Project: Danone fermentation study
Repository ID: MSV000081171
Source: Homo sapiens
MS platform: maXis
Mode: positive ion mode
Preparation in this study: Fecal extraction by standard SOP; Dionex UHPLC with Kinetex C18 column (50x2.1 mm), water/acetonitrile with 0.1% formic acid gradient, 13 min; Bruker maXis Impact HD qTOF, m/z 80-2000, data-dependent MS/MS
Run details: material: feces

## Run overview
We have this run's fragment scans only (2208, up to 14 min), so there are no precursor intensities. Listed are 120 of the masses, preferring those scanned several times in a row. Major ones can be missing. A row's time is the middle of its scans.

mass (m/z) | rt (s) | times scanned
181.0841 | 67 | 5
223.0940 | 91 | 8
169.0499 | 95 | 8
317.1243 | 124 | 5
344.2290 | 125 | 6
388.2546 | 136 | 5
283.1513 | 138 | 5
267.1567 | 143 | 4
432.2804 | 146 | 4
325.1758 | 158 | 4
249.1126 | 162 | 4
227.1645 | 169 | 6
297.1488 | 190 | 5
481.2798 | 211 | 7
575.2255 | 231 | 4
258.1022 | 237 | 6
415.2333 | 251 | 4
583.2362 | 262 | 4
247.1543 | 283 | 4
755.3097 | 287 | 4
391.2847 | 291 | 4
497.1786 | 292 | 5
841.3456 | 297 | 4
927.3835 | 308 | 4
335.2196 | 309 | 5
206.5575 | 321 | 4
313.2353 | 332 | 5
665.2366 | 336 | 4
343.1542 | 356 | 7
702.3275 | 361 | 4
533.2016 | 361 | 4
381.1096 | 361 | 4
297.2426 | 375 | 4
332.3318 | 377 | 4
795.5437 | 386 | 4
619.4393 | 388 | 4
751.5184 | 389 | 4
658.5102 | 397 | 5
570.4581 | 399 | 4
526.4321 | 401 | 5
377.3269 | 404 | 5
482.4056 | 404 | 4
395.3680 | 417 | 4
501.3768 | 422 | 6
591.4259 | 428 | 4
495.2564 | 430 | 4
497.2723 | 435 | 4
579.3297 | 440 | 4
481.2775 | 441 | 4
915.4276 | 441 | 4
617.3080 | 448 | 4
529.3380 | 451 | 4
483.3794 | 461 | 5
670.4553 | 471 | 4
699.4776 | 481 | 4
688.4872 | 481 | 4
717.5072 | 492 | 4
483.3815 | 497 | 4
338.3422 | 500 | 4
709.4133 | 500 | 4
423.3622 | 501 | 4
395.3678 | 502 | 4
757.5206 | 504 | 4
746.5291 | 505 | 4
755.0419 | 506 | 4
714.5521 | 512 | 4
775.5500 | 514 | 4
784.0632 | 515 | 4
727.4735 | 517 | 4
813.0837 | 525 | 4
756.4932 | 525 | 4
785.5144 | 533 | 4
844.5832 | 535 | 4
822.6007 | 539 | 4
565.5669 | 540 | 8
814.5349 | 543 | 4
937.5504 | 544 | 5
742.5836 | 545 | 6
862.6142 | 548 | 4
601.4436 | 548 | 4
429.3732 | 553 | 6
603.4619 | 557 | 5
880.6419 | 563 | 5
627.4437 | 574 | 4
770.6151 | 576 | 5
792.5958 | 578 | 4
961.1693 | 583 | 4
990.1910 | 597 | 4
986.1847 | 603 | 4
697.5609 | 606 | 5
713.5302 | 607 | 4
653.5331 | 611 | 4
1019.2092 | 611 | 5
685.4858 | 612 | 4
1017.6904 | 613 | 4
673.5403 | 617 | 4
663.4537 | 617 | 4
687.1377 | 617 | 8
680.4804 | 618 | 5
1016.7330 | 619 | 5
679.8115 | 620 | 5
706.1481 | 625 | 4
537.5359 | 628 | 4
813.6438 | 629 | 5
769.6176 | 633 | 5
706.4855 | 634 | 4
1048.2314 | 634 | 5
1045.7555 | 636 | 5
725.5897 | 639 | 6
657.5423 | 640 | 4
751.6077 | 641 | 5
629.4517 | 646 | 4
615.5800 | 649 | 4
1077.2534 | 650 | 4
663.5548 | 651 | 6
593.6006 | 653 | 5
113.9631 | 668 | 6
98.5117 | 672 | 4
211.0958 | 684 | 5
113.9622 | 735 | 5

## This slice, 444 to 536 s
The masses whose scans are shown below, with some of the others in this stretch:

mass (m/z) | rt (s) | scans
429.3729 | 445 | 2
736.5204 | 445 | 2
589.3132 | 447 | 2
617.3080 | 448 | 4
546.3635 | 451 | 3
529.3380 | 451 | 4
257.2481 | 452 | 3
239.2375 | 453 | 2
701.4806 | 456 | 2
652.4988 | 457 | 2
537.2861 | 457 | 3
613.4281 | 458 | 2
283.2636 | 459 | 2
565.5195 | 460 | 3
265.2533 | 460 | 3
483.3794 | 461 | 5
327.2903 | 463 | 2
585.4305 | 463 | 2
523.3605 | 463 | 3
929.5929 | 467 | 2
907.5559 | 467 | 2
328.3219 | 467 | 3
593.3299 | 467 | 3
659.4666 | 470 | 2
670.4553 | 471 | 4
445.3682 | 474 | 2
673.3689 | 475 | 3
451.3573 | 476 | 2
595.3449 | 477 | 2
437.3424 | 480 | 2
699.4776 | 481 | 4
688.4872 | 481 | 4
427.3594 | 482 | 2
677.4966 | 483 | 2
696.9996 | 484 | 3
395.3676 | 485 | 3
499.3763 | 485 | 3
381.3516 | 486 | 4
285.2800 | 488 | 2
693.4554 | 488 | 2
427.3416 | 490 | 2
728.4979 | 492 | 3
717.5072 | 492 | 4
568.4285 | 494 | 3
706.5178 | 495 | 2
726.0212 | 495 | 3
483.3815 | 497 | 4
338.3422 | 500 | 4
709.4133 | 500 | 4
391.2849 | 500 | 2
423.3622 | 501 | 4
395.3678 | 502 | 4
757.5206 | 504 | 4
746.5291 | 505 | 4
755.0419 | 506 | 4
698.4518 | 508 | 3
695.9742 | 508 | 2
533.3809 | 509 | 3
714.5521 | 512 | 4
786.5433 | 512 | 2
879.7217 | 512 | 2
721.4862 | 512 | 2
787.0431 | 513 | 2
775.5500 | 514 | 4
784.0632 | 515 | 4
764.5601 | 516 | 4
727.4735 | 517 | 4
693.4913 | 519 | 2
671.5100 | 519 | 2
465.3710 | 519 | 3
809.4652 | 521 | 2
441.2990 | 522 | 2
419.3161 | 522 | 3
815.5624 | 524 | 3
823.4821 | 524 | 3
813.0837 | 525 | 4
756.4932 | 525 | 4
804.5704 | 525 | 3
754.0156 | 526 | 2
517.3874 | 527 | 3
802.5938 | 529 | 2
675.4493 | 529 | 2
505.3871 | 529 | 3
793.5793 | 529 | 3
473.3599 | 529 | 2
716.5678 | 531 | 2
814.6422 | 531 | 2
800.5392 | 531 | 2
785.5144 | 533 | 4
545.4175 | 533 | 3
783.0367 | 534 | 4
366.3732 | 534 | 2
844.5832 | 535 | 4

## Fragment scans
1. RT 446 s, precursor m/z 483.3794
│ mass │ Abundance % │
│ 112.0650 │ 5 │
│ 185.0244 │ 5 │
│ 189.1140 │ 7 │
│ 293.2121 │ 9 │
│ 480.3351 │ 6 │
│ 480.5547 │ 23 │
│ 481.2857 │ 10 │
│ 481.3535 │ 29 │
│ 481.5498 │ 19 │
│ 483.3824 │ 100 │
Unassigned.

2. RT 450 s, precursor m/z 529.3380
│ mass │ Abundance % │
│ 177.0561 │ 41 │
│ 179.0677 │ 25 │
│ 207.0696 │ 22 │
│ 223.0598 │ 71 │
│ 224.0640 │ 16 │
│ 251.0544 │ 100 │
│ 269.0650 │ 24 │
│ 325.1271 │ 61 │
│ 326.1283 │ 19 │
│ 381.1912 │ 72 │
Tentative composition C28H49O9+. A better scan would help confirm this.

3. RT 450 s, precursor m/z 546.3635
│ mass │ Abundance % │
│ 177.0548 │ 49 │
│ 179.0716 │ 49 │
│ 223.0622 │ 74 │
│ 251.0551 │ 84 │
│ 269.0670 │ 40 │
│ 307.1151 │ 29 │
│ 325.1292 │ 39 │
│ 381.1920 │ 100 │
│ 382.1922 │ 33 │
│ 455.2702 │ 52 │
Tentative composition C28H52NO9+. Another ion of the same compound would help confirm this. Much of the strong signal is not assigned to this ion.

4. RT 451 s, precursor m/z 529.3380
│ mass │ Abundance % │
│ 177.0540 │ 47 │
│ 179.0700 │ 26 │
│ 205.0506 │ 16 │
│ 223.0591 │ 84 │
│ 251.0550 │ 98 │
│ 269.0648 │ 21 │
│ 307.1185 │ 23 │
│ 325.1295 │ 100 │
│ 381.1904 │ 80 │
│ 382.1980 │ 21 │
Tentative composition C28H49O9+.

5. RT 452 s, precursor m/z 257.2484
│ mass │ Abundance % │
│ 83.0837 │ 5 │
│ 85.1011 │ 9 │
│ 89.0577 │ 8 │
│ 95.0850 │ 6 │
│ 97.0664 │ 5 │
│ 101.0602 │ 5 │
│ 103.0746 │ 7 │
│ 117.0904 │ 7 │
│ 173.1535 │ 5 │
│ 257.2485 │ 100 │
Composition C16H33O2+; not identified further. May be an in-source fragment.

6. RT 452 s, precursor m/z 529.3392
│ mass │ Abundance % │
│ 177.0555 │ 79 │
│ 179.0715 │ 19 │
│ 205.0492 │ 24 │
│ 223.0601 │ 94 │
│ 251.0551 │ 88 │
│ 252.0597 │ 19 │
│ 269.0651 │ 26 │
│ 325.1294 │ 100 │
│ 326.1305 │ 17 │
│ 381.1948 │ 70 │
Tentative composition C28H49O9+.

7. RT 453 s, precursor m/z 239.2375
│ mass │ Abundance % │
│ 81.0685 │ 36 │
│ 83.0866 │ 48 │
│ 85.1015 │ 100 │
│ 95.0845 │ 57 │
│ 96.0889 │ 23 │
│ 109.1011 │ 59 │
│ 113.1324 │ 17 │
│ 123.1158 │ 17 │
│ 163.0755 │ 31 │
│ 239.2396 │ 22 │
Ion C16H31O+, likely [M+H-H2O]+ of C16H32O2; structure open. Confidence 0.85. Likely class: Fatty Acyls. A better scan would help confirm this.
Ranked candidates for C16H32O2 [M+H-H2O]+: Palmitic acid, CCCCCCCCCCCCCCCC(=O)O, p=0.42; 2,3-dimethyltetradecanoic acid, CCCCCCCCCCCC(C)C(C)C(=O)O, p=0.03; none of these, p=0.55
Annotated peaks: 85.1015 = C6H13+; 95.0845 = C7H11+; 109.1011 = C8H13+; 113.1324 = C8H17+; 123.1158 = C9H15+

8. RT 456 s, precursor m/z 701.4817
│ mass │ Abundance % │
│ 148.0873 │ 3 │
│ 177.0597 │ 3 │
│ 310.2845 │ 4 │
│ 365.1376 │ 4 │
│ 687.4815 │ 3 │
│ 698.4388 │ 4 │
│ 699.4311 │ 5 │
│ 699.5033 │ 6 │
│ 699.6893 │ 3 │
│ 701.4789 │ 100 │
Tentative composition C36H70NaO11+. A better scan would help confirm this.

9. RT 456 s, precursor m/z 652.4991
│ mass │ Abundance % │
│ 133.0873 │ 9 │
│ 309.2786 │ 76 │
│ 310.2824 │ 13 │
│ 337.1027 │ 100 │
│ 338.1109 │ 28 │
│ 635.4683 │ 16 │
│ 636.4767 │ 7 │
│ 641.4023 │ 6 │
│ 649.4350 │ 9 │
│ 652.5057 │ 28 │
Composition C34H70NO10+; not identified further.

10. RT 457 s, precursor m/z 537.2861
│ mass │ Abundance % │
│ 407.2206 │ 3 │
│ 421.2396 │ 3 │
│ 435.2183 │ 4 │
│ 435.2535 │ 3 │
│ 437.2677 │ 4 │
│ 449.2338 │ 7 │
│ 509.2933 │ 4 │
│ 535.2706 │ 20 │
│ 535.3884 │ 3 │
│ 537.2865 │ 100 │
Ion C33H37N4O3+, likely [M+H]+ of C33H36N4O3; structure open. Confidence 0.87. Likely class: Tetrapyrroles and derivatives. A better scan would help confirm this.
Annotated peaks: 407.2206 = C27H27N4+; 435.2183 = C28H27N4O+; 435.2535 = C29H31N4+; 437.2677 = C29H33N4+; 449.2338 = C29H29N4O+; 509.2933 = C32H37N4O2+; 537.2865 = C33H37N4O3+ precursor

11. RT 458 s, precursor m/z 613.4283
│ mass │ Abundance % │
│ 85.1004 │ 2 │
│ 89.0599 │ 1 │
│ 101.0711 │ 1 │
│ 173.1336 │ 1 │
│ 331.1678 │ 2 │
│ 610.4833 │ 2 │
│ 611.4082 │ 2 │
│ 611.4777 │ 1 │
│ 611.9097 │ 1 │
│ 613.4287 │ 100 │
Composition C32H62NaO9+; not identified further. Another ion of the same compound would help confirm this.

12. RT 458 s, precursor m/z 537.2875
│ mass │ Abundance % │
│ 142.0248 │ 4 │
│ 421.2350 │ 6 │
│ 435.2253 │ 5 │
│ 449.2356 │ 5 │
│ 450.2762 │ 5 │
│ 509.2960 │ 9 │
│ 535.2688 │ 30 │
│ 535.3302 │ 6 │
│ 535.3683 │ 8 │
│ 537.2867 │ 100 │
Composition C33H37N4O3+; not identified further. A better scan would help confirm this.

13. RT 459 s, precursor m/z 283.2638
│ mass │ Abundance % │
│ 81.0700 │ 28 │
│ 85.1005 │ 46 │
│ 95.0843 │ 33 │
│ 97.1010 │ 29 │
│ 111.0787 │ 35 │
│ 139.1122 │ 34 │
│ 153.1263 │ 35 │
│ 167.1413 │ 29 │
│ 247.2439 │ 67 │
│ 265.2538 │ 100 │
Composition C18H35O2+; not identified further.

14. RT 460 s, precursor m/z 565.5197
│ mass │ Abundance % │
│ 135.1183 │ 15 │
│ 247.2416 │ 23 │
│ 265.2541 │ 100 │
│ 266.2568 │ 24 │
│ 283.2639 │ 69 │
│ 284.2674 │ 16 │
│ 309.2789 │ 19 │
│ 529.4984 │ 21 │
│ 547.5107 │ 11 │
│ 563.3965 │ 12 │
Composition C36H69O4+; not identified further.

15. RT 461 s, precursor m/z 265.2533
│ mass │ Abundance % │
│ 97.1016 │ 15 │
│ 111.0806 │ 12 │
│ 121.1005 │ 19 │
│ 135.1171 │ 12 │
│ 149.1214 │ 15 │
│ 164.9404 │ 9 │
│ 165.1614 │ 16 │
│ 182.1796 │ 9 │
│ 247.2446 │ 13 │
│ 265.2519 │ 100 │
Composition C18H33O+; not identified further.

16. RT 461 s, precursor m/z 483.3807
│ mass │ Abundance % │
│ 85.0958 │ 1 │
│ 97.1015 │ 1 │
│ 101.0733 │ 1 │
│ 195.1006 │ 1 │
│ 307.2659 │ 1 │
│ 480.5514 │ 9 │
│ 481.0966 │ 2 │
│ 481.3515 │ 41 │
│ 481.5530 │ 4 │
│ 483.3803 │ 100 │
Composition C30H52NaO3+; not identified further. A better scan would help confirm this.

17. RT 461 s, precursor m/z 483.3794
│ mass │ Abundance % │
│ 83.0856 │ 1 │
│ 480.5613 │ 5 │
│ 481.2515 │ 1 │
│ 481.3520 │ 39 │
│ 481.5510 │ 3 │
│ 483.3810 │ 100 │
Tentative composition C30H52NaO3+. A better scan would help confirm this.

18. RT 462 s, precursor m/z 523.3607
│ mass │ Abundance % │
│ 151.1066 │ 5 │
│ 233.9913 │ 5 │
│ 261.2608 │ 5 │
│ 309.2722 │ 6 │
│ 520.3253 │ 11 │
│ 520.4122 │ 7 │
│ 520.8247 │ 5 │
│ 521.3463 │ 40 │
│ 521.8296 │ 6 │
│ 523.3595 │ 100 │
Tentative composition C30H51O7+. A better scan would help confirm this.

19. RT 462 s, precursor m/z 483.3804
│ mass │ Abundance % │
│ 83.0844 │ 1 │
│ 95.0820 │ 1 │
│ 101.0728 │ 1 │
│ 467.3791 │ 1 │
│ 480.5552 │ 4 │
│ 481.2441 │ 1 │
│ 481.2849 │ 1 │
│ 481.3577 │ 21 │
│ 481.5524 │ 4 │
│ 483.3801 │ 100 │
Tentative composition C30H52NaO3+. A better scan would help confirm this.

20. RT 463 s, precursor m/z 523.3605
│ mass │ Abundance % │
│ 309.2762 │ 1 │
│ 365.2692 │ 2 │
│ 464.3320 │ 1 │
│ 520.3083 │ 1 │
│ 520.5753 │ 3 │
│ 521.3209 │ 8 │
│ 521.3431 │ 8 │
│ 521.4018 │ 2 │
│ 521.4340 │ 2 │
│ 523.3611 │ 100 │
Tentative composition C28H52NaO7+.

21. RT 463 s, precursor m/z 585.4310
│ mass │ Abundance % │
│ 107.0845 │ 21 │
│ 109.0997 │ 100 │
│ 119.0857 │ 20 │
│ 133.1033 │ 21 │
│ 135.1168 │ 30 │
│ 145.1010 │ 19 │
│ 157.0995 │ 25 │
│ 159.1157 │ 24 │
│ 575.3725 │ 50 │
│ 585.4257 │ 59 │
Tentative composition C40H57O3+.

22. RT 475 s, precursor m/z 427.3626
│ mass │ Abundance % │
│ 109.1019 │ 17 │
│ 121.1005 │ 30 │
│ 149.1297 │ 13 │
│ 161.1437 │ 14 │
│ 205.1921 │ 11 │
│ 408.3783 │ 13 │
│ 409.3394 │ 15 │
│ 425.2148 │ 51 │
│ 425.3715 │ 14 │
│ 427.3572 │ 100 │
Fragments with one fitting formula: 121.1005 C9H13+, 109.1019 C8H13+.

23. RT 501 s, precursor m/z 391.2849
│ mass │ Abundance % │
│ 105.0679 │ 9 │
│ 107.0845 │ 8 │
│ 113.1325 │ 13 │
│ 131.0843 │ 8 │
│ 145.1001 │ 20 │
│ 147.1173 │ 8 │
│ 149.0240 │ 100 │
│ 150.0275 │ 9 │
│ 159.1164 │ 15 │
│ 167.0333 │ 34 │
Ion C24H39O4+, likely [M+H]+ of C24H38O4; structure open. Confidence 0.89. Likely class: Benzene and substituted derivatives.
Annotated peaks: 107.0845 = C8H11+; 113.1325 = C8H17+; 145.1001 = C11H13+; 147.1173 = C11H15+; 149.0240 = C8H5O3+; 159.1164 = C12H15+; 167.0333 = C8H7O4+

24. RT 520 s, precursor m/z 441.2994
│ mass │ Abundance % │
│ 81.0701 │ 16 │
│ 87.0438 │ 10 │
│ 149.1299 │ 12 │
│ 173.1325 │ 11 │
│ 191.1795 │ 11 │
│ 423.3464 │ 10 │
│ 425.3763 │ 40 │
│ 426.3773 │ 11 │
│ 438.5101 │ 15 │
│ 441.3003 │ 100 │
Fragments with one fitting formula: 173.1325 C13H17+, 87.0438 C4H7O2+, 81.0701 C6H9+.

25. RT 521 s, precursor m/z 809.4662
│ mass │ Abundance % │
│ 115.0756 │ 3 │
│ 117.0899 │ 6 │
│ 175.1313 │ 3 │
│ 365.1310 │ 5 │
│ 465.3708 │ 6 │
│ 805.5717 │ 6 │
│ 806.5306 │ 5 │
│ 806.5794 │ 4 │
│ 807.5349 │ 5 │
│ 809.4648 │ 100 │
Tentative composition C43H69O14+. A better scan would help confirm this.

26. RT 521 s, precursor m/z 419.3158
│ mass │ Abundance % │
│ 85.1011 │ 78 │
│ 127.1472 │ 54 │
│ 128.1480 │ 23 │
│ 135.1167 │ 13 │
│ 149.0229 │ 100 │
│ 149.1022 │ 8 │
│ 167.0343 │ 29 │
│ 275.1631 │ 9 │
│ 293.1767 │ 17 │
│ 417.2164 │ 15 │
Tentatively Diisononyl phthalate, CC(C)CCCCCCOC(=O)c1ccccc1C(=O)OCCCCCCC(C)C or a related isomer (C26H42O4, [M+H]+). Confidence 0.59. Likely class: Benzene and substituted derivatives.
Ranked candidates for C26H42O4 [M+H]+: Diisononyl phthalate, CC(C)CCCCCCOC(=O)c1ccccc1C(=O)OCCCCCCC(C)C, p=0.40; Bis(3,5,5-trimethylhexyl) phthalate, CC(CCOC(=O)c1ccccc1C(=O)OCCC(C)CC(C)(C)C)CC(C)(C)C, p=0.06; Di(2,6-dimethyl-4-heptyl) phthalate, CC(C)CC(CC(C)C)OC(=O)c1ccccc1C(=O)OC(CC(C)C)CC(C)C, p=0.03; bis(4,6-dimethylheptyl) benzene-1,2-dicarboxylate, CC(C)CC(C)CCCOC(=O)c1ccccc1C(=O)OCCCC(C)CC(C)C, p=0.03; none of these, p=0.48
Annotated peaks: 85.1011 = C6H13+; 127.1472 = C9H19+; 135.1167 = C10H15+; 149.0229 = C8H5O3+; 167.0343 = C8H7O4+; 275.1631 = C17H23O3+

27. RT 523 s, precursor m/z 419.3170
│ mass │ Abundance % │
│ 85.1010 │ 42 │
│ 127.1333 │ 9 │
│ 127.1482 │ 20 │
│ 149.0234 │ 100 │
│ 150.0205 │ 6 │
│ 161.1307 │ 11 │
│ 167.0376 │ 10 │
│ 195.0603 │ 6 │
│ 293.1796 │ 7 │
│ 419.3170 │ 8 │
Ion C26H43O4+, likely [M+H]+ of C26H42O4; structure open. Confidence 0.88. Likely class: Benzene and substituted derivatives.
Ranked candidates for C26H42O4 [M+H]+: Diisononyl phthalate, CC(C)CCCCCCOC(=O)c1ccccc1C(=O)OCCCCCCC(C)C, p=0.23; Di(2,6-dimethyl-4-heptyl) phthalate, CC(C)CC(CC(C)C)OC(=O)c1ccccc1C(=O)OC(CC(C)C)CC(C)C, p=0.10; Dinonyl phthalate, CCCCCCCCCOC(=O)c1ccccc1C(=O)OCCCCCCCCC, p=0.05; Bis(3,5,5-trimethylhexyl) phthalate, CC(CCOC(=O)c1ccccc1C(=O)OCCC(C)CC(C)(C)C)CC(C)(C)C, p=0.03; none of these, p=0.59
Annotated peaks: 85.1010 = C6H13+; 127.1482 = C9H19+; 149.0234 = C8H5O3+; 419.3170 = C26H43O4+ precursor

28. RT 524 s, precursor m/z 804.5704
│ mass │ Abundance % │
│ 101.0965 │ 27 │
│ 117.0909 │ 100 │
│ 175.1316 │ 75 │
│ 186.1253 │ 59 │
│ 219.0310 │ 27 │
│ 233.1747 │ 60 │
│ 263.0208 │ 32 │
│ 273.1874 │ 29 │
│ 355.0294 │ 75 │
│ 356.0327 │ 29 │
Fragments with one fitting formula: 101.0965 C6H13O+.

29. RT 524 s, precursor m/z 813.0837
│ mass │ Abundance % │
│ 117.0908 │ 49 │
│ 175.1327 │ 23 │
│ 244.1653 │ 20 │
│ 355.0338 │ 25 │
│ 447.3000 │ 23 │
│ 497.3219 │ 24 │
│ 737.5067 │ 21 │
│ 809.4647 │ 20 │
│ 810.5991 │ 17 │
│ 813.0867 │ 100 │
Unassigned.

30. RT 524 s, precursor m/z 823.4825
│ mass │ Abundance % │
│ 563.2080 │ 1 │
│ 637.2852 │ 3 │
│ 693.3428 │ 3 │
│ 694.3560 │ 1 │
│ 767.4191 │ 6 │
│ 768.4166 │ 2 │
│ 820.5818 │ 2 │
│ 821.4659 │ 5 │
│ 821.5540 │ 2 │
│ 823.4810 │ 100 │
Composition C42H72NaO14+; not identified further. A better scan would help confirm this.

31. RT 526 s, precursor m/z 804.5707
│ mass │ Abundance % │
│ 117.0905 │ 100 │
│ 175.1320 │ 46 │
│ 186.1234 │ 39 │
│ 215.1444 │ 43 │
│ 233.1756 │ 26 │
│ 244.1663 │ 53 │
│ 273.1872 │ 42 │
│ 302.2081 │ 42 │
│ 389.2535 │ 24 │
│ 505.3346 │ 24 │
No confident match or formula.

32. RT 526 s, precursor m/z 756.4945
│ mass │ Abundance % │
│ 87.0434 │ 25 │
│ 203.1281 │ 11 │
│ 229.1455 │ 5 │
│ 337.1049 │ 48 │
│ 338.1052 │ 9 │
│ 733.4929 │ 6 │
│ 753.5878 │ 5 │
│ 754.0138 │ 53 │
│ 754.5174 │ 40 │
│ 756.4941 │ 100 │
Fragments with one fitting formula: 87.0434 C4H7O2+.

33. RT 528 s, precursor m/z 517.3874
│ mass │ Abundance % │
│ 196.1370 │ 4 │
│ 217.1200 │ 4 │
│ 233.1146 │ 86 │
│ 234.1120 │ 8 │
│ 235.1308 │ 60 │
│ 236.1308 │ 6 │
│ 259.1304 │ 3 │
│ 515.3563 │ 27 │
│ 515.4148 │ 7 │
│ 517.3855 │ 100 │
Ion C30H54NaO5+, likely [M+Na]+ of C30H54O5; structure open. Confidence 0.82.
Annotated peaks: 217.1200 = C12H18NaO2+; 233.1146 = C12H18NaO3+; 235.1308 = C12H20NaO3+; 517.3855 = C30H54NaO5+ precursor

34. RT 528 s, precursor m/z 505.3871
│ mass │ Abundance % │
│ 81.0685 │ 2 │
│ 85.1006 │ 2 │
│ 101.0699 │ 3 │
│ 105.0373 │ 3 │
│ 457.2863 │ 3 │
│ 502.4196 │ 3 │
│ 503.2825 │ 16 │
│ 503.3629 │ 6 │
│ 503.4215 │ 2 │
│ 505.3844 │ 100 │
Fragments with one fitting formula: 101.0699 C4H9N2O+, 85.1006 C6H13+.

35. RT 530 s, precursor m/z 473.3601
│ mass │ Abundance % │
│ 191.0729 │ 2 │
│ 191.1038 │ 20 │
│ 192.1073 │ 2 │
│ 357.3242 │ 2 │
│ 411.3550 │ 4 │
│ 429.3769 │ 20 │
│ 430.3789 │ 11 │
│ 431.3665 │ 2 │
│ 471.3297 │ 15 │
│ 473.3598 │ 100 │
Tentative composition C30H49O4+. A better scan would help confirm this.

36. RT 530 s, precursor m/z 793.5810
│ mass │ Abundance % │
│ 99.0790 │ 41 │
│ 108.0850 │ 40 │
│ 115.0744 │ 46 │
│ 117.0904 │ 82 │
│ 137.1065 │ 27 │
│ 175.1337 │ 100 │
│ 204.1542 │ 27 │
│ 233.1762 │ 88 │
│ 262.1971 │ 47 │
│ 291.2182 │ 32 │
Fragments with one fitting formula: 137.1065 C8H13N2+.

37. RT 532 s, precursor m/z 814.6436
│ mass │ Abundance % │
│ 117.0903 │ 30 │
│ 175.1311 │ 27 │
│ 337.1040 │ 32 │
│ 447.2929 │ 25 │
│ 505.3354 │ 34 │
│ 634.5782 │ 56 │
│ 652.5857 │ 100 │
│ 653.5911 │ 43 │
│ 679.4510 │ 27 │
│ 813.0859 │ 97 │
Tentatively the lipid HexCer 40:2;O4 (C46H87NO10, [M+H]+).

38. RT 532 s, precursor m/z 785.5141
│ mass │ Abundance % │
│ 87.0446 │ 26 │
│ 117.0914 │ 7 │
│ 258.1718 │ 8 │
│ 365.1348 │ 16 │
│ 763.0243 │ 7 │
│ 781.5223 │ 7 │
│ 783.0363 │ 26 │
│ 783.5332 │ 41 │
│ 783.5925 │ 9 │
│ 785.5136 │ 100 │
Fragments with one fitting formula: 117.0914 C6H13O2+, 87.0446 C4H7O2+.

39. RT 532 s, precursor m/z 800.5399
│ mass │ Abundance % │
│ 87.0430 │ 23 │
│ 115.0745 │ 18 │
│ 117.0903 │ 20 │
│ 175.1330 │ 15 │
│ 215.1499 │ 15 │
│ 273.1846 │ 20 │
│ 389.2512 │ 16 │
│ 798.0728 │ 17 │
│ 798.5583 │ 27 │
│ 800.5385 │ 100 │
Tentative composition C43H79NO10P+. A better scan would help confirm this.

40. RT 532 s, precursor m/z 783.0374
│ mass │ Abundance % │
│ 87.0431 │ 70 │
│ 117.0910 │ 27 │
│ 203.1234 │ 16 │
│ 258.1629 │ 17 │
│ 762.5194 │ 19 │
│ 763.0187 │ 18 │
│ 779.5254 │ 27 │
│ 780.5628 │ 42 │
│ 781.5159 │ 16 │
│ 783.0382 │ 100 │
Fragments with one fitting formula: 117.0910 C6H13O2+, 87.0431 C4H7O2+.

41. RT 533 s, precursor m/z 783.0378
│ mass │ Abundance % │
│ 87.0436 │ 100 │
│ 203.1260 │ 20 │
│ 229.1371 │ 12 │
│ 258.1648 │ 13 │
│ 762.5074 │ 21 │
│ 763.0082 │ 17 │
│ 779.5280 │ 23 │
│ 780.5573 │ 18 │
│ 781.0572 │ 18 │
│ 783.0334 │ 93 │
Fragments with one fitting formula: 87.0436 C4H7O2+.

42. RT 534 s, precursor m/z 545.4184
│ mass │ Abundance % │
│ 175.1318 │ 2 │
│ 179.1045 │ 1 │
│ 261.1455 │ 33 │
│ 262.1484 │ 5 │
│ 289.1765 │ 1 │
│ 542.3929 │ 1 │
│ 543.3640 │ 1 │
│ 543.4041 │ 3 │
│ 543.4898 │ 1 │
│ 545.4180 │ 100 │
Tentative composition C32H58NaO5+. Confidence 0.80.
Annotated peaks: 175.1318 = C9H19O3+; 261.1455 = C14H22NaO3+; 545.4180 = C32H58NaO5+ precursor

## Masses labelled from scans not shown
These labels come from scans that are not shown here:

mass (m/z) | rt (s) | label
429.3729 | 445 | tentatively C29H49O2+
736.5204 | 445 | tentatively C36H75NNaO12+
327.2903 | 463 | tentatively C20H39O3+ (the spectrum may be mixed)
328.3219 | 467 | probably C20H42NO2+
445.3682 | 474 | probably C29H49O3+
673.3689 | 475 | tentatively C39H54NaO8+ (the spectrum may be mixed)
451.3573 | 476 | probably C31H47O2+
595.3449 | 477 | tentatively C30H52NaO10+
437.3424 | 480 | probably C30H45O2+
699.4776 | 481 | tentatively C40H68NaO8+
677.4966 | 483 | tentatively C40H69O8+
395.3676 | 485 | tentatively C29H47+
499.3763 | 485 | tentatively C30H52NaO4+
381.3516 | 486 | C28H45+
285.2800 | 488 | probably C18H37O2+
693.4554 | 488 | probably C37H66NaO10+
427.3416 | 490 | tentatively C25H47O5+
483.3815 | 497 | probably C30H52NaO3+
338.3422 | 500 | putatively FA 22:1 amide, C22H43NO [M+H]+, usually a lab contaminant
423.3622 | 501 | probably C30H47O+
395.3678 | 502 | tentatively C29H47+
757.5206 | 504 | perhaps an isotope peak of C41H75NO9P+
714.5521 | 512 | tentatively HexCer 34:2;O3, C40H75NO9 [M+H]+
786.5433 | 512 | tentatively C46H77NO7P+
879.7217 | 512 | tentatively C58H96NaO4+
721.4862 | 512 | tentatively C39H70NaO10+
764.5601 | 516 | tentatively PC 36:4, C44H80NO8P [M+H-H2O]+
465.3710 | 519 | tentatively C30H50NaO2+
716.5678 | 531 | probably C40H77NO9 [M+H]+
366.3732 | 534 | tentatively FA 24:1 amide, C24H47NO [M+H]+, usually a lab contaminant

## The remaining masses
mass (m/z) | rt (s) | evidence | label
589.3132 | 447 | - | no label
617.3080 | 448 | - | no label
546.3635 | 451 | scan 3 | tentatively C28H52NO9+ (the spectrum may be mixed)
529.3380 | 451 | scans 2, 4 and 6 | tentatively C28H49O9+
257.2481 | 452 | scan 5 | probably C16H33O2+
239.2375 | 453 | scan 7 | probably C16H32O2 [M+H-H2O]+
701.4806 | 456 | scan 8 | tentatively C36H70NaO11+
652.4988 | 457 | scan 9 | probably C34H70NO10+
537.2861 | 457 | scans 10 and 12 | probably C33H36N4O3 [M+H]+
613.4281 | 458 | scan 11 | probably C32H62NaO9+
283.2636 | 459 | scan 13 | probably C18H35O2+
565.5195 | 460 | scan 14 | probably C36H69O4+
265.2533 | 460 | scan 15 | probably C18H33O+
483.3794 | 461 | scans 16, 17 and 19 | probably C30H52NaO3+
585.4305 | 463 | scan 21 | tentatively C40H57O3+
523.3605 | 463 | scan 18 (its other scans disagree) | tentatively C30H51O7+
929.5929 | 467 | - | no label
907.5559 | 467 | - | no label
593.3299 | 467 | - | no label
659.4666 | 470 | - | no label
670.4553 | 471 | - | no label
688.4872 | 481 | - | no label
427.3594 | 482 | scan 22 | no label
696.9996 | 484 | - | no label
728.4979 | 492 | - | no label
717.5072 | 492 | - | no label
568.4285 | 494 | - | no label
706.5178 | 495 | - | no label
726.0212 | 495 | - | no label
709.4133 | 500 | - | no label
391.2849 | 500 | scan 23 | probably C24H38O4 [M+H]+
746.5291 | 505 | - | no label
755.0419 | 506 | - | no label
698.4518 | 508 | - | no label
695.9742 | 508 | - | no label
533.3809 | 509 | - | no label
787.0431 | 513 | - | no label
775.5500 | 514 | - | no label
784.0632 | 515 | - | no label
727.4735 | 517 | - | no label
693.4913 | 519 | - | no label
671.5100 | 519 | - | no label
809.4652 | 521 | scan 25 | tentatively C43H69O14+
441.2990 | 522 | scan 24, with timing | probably [M+Na]+ of the molecule that gives 419.3161 (tentatively Diisononyl phthalate or an isomer), usually a lab contaminant
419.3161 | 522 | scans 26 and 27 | tentatively Diisononyl phthalate or an isomer, C26H42O4 [M+H]+, usually a lab contaminant
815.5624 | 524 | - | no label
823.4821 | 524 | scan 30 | probably C42H72NaO14+
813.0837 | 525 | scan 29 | no label
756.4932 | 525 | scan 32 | no label
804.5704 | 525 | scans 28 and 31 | no label
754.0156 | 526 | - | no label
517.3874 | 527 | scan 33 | probably C30H54O5 [M+Na]+
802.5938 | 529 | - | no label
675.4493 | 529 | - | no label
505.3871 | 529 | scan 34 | no label
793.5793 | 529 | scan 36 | no label
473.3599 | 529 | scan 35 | tentatively C30H49O4+
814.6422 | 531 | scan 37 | tentatively HexCer 40:2;O4, C46H87NO10 [M+H]+
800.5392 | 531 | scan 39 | tentatively C43H79NO10P+
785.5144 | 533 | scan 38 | no label
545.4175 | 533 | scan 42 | tentatively C32H58NaO5+
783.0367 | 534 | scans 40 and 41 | no label
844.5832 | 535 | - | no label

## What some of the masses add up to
- At 522 s, 2 masses probably come from one molecule, tentatively Diisononyl phthalate or an isomer (C26H42O4), usually a lab contaminant: 419.3161 [M+H]+ and 441.2990 [M+Na]+.